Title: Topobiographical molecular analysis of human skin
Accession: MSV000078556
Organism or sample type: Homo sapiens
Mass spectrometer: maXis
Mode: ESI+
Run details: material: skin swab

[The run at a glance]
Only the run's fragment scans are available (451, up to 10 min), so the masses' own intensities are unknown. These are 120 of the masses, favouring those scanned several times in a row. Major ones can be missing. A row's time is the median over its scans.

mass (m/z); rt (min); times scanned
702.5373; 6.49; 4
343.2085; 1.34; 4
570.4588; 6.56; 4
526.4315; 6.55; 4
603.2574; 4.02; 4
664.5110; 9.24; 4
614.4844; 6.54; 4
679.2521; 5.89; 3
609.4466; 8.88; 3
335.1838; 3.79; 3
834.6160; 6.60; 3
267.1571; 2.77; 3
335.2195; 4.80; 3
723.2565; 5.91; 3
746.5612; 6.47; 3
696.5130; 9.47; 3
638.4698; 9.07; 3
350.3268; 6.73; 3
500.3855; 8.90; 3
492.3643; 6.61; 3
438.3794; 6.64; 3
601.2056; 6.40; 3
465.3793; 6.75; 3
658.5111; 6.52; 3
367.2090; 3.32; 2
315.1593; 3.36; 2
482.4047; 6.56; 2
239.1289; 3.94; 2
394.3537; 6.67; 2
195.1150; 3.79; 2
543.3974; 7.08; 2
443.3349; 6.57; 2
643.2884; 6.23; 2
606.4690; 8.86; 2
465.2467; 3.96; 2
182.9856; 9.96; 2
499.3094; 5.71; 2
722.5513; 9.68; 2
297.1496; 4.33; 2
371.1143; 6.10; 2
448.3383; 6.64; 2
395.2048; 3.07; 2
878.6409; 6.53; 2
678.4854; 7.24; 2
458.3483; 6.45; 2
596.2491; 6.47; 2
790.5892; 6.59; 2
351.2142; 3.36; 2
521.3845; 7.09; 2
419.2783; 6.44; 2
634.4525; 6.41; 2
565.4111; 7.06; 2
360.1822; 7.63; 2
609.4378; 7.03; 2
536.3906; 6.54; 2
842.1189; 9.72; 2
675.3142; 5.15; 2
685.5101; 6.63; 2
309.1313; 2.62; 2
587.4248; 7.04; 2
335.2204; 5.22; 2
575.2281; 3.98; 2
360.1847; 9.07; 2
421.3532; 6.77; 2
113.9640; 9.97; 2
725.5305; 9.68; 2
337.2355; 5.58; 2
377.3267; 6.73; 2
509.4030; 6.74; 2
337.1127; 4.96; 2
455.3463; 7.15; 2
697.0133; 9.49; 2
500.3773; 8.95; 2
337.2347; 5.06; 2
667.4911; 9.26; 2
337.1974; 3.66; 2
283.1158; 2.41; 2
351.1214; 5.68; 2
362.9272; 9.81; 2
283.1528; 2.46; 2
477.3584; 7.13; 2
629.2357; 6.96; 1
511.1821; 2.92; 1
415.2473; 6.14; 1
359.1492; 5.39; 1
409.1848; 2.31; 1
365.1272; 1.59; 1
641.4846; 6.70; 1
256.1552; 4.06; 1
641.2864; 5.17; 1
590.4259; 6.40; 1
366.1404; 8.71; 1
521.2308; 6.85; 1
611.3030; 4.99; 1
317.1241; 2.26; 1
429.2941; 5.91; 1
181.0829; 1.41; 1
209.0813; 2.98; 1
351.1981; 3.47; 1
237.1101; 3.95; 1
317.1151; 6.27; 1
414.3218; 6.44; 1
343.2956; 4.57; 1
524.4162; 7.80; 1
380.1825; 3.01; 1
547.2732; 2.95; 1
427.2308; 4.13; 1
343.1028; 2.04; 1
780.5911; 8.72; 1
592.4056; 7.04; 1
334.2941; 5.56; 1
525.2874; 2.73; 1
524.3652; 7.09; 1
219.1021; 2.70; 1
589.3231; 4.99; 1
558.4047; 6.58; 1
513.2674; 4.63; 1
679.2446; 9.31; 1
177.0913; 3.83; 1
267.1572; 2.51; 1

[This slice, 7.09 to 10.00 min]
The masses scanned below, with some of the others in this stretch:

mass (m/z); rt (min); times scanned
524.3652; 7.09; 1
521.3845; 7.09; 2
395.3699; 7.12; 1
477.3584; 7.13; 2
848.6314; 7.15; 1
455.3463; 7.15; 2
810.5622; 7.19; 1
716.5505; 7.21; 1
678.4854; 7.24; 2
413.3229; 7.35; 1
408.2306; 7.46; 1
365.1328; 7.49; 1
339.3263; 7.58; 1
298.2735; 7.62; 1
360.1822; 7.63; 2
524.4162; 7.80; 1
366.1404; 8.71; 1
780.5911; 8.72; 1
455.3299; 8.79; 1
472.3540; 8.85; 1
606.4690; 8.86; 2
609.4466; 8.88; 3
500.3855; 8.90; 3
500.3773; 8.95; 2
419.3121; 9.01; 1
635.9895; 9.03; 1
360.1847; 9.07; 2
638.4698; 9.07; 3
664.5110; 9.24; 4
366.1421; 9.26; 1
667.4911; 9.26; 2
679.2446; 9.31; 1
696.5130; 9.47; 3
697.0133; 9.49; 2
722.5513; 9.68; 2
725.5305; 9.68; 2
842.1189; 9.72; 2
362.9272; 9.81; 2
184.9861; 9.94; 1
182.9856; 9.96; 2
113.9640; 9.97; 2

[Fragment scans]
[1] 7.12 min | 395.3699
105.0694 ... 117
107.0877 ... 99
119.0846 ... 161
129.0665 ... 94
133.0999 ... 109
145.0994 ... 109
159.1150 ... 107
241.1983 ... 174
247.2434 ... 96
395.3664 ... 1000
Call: Composition C29H47+; not identified further. A better scan would help confirm this.

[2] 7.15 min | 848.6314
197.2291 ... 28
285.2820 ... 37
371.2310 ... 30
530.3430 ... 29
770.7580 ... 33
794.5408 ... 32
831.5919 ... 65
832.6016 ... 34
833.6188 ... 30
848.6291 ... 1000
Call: Composition C42H90NO15+; not identified further. A better scan would help confirm this.

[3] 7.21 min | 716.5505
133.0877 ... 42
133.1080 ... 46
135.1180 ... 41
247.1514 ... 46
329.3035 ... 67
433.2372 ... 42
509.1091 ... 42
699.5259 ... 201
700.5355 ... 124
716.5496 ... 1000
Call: Ion formula probably C36H78NO12+. A better scan would help confirm this.

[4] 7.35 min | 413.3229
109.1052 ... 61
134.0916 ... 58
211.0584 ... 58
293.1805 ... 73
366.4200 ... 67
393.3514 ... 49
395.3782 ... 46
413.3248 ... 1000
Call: Ion formula probably C22H46NaO5+. This ion alone may not settle the call.

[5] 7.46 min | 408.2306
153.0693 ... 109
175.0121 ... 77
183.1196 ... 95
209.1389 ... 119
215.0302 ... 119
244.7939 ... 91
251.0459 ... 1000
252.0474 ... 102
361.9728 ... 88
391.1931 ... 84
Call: Tentatively Isodecyl diphenyl phosphate, CC(C)CCCCCCCOP(=O)(Oc1ccccc1)Oc1ccccc1 (C22H31O4P, [M+NH4]+). Estimated probability 0.57.
Possible structures for C22H31O4P [M+NH4]+ (probability): Isodecyl diphenyl phosphate, CC(C)CCCCCCCOP(=O)(Oc1ccccc1)Oc1ccccc1 0.57; something else 0.43
Peak formulas, by exact mass: 153.0693 C12H9+; 251.0459 C12H12O4P+ loss of C10H23N

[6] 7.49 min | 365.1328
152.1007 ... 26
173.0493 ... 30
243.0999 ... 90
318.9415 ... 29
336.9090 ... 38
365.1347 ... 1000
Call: Ion formula probably C20H22NaO5+. This ion alone may not settle the call.

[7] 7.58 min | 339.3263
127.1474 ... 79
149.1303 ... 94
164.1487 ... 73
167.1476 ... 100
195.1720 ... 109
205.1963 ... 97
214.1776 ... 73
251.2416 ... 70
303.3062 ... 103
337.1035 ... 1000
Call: Ion formula probably C22H43O2+.

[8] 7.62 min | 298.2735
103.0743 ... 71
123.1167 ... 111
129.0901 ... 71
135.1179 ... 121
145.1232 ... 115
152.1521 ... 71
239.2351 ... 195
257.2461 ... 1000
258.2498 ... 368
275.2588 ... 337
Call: Composition C18H36NO2+; not identified further. Estimated probability 0.95.
Peak formulas, by exact mass: 103.0743 C5H11O2+ loss of C13H25N; 123.1167 C9H15+ loss of C9H21NO2; 129.0901 C7H13O2+ loss of C11H23N; 135.1179 C10H15+; 145.1232 C8H17O2+ loss of C10H19N; 239.2351 C16H31O+ loss of C2H5NO; 257.2461 C16H33O2+ loss of C2H3N

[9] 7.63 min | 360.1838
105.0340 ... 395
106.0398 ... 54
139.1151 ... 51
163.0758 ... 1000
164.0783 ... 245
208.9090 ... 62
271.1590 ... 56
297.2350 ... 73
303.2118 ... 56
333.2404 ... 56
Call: [M+NH4]+ of C20H22O5; probably Di(propylene glycol) dibenzoate, CC(COCC(C)OC(=O)c1ccccc1)OC(=O)c1ccccc1 or a near isomer. Estimated probability 0.81. Class: Benzene and substituted derivatives.
Possible structures for C20H22O5 [M+NH4]+ (probability): Di(propylene glycol) dibenzoate, CC(COCC(C)OC(=O)c1ccccc1)OC(=O)c1ccccc1 0.34; 2-(2-benzoyloxypropoxy)propyl benzoate, CC(COC(=O)c1ccccc1)OCC(C)OC(=O)c1ccccc1 0.14; 2-(1-benzoyloxypropan-2-yloxy)propyl benzoate, CC(COC(=O)c1ccccc1)OC(C)COC(=O)c1ccccc1 0.06; 3-(3-benzoyloxypropoxy)propyl benzoate, O=C(OCCCOCCCOC(=O)c1ccccc1)c1ccccc1 0.04; something else 0.42
Peak formulas, by exact mass: 105.0340 C7H5O+; 163.0758 C10H11O2+ loss of C10H15NO3

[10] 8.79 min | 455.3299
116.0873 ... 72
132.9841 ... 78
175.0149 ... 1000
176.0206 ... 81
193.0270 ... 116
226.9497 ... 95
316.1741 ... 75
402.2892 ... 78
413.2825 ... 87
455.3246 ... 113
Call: Ion formula probably C26H48O4P+. A better scan would help confirm this. Estimated probability 0.75.
Possible structures for C26H47O4P [M+H]+ (probability): bis(8-methylnonyl) phenyl phosphate, CC(C)CCCCCCCOP(=O)(OCCCCCCCC(C)C)Oc1ccccc1 0.11; didecyl phenyl phosphate, CCCCCCCCCCOP(=O)(OCCCCCCCCCC)Oc1ccccc1 0.06; something else 0.83
Peak formulas, by exact mass: 413.2825 C23H42O4P+ loss of C3H6; 455.3246 precursor

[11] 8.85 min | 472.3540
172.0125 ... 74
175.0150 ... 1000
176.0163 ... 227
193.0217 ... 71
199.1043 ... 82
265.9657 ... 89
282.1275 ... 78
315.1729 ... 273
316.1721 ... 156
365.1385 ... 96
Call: Ion formula probably C26H51NO4P+. Estimated probability 0.50.
Possible structures for C26H47O4P [M+NH4]+ (probability): bis(8-methylnonyl) phenyl phosphate, CC(C)CCCCCCCOP(=O)(OCCCCCCCC(C)C)Oc1ccccc1 0.38; something else 0.62
Peak formulas, by exact mass: 315.1729 C16H28O4P+ loss of C10H23N

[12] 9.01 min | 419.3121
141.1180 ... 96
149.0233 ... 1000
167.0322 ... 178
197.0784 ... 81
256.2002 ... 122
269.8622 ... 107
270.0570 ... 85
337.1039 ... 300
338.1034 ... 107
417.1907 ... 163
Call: C26H43O4+; most likely C26H42O4 as [M+H]+. No structure assigned. Estimated probability 0.91. Class: Benzene and substituted derivatives. A better scan would help confirm this.
Peak formulas, by exact mass: 149.0233 C8H5O3+; 167.0322 C8H7O4+; 197.0784 C10H13O4+

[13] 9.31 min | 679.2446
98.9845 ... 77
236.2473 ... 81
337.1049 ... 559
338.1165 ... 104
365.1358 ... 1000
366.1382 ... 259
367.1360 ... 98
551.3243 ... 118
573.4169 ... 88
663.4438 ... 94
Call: Ion formula probably C35H35N8O5S+. Estimated probability 0.57.
Possible structures for C35H34N8O5S [M+H]+ (probability): [C-]#[N+]C(=Cc1cc2c(s1)-c1ccc(N(C)CCOC(=O)NCc3ccc(COc4nc(N)nc5nc[nH]c45)cc3)cc1C2(C)C)C(=O)OC 0.34; COC(=O)C(C#N)=Cc1cc2c(s1)-c1ccc(N(C)CCOC(=O)NCc3ccc(COc4nc(N)nc5nc[nH]c45)cc3)cc1C2(C)C 0.07; something else 0.59

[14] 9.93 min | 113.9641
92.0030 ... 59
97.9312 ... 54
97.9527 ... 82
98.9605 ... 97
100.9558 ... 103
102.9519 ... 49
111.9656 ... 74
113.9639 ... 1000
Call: Likely inorganic or metal-containing ion. Estimated probability 0.80.

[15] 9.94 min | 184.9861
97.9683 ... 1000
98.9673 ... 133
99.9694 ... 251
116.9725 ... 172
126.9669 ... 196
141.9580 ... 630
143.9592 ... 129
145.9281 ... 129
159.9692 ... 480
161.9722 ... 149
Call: Likely inorganic or metal-containing ion. A better scan would help confirm this. Estimated probability 0.77.

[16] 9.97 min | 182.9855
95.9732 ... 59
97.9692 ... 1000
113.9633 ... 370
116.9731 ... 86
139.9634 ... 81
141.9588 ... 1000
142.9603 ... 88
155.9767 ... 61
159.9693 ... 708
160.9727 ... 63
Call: Likely inorganic or metal-containing ion. Estimated probability 0.80.

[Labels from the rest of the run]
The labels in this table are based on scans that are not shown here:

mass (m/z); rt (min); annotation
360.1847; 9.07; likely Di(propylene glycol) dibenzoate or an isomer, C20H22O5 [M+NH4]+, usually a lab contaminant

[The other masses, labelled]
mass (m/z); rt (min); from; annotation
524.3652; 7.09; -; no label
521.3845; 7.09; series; probably an ethoxylated polymer, one of a series 44.026 Da apart in neutral mass
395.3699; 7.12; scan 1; probably C29H47+
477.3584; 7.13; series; probably an ethoxylated polymer, one of a series 44.026 Da apart in neutral mass
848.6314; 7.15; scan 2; probably C42H90NO15+
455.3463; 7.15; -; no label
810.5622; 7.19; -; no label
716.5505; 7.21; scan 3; tentatively C36H78NO12+
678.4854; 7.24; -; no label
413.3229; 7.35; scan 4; tentatively C22H46NaO5+
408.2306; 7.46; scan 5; tentatively Isodecyl diphenyl phosphate, C22H31O4P [M+NH4]+, usually a lab contaminant
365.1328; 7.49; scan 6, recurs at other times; tentatively C20H22NaO5+ (perhaps background, or a peak's tail)
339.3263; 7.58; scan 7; tentatively C22H43O2+
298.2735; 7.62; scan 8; C18H36NO2+
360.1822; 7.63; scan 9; likely Di(propylene glycol) dibenzoate or an isomer, C20H22O5 [M+NH4]+, usually a lab contaminant
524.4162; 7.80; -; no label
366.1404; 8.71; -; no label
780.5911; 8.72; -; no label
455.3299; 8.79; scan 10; tentatively C26H48O4P+
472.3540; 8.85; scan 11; tentatively C26H51NO4P+
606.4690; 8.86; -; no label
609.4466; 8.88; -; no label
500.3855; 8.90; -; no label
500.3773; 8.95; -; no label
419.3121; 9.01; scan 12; probably C26H42O4 [M+H]+
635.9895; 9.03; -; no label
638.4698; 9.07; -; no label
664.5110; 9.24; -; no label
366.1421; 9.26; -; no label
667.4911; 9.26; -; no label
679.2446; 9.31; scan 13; tentatively C35H35N8O5S+
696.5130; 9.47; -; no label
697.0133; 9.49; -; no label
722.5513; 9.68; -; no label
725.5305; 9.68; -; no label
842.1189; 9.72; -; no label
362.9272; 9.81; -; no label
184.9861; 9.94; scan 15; probably an inorganic or metal-containing ion
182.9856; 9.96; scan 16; probably an inorganic or metal-containing ion
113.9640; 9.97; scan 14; probably an inorganic or metal-containing ion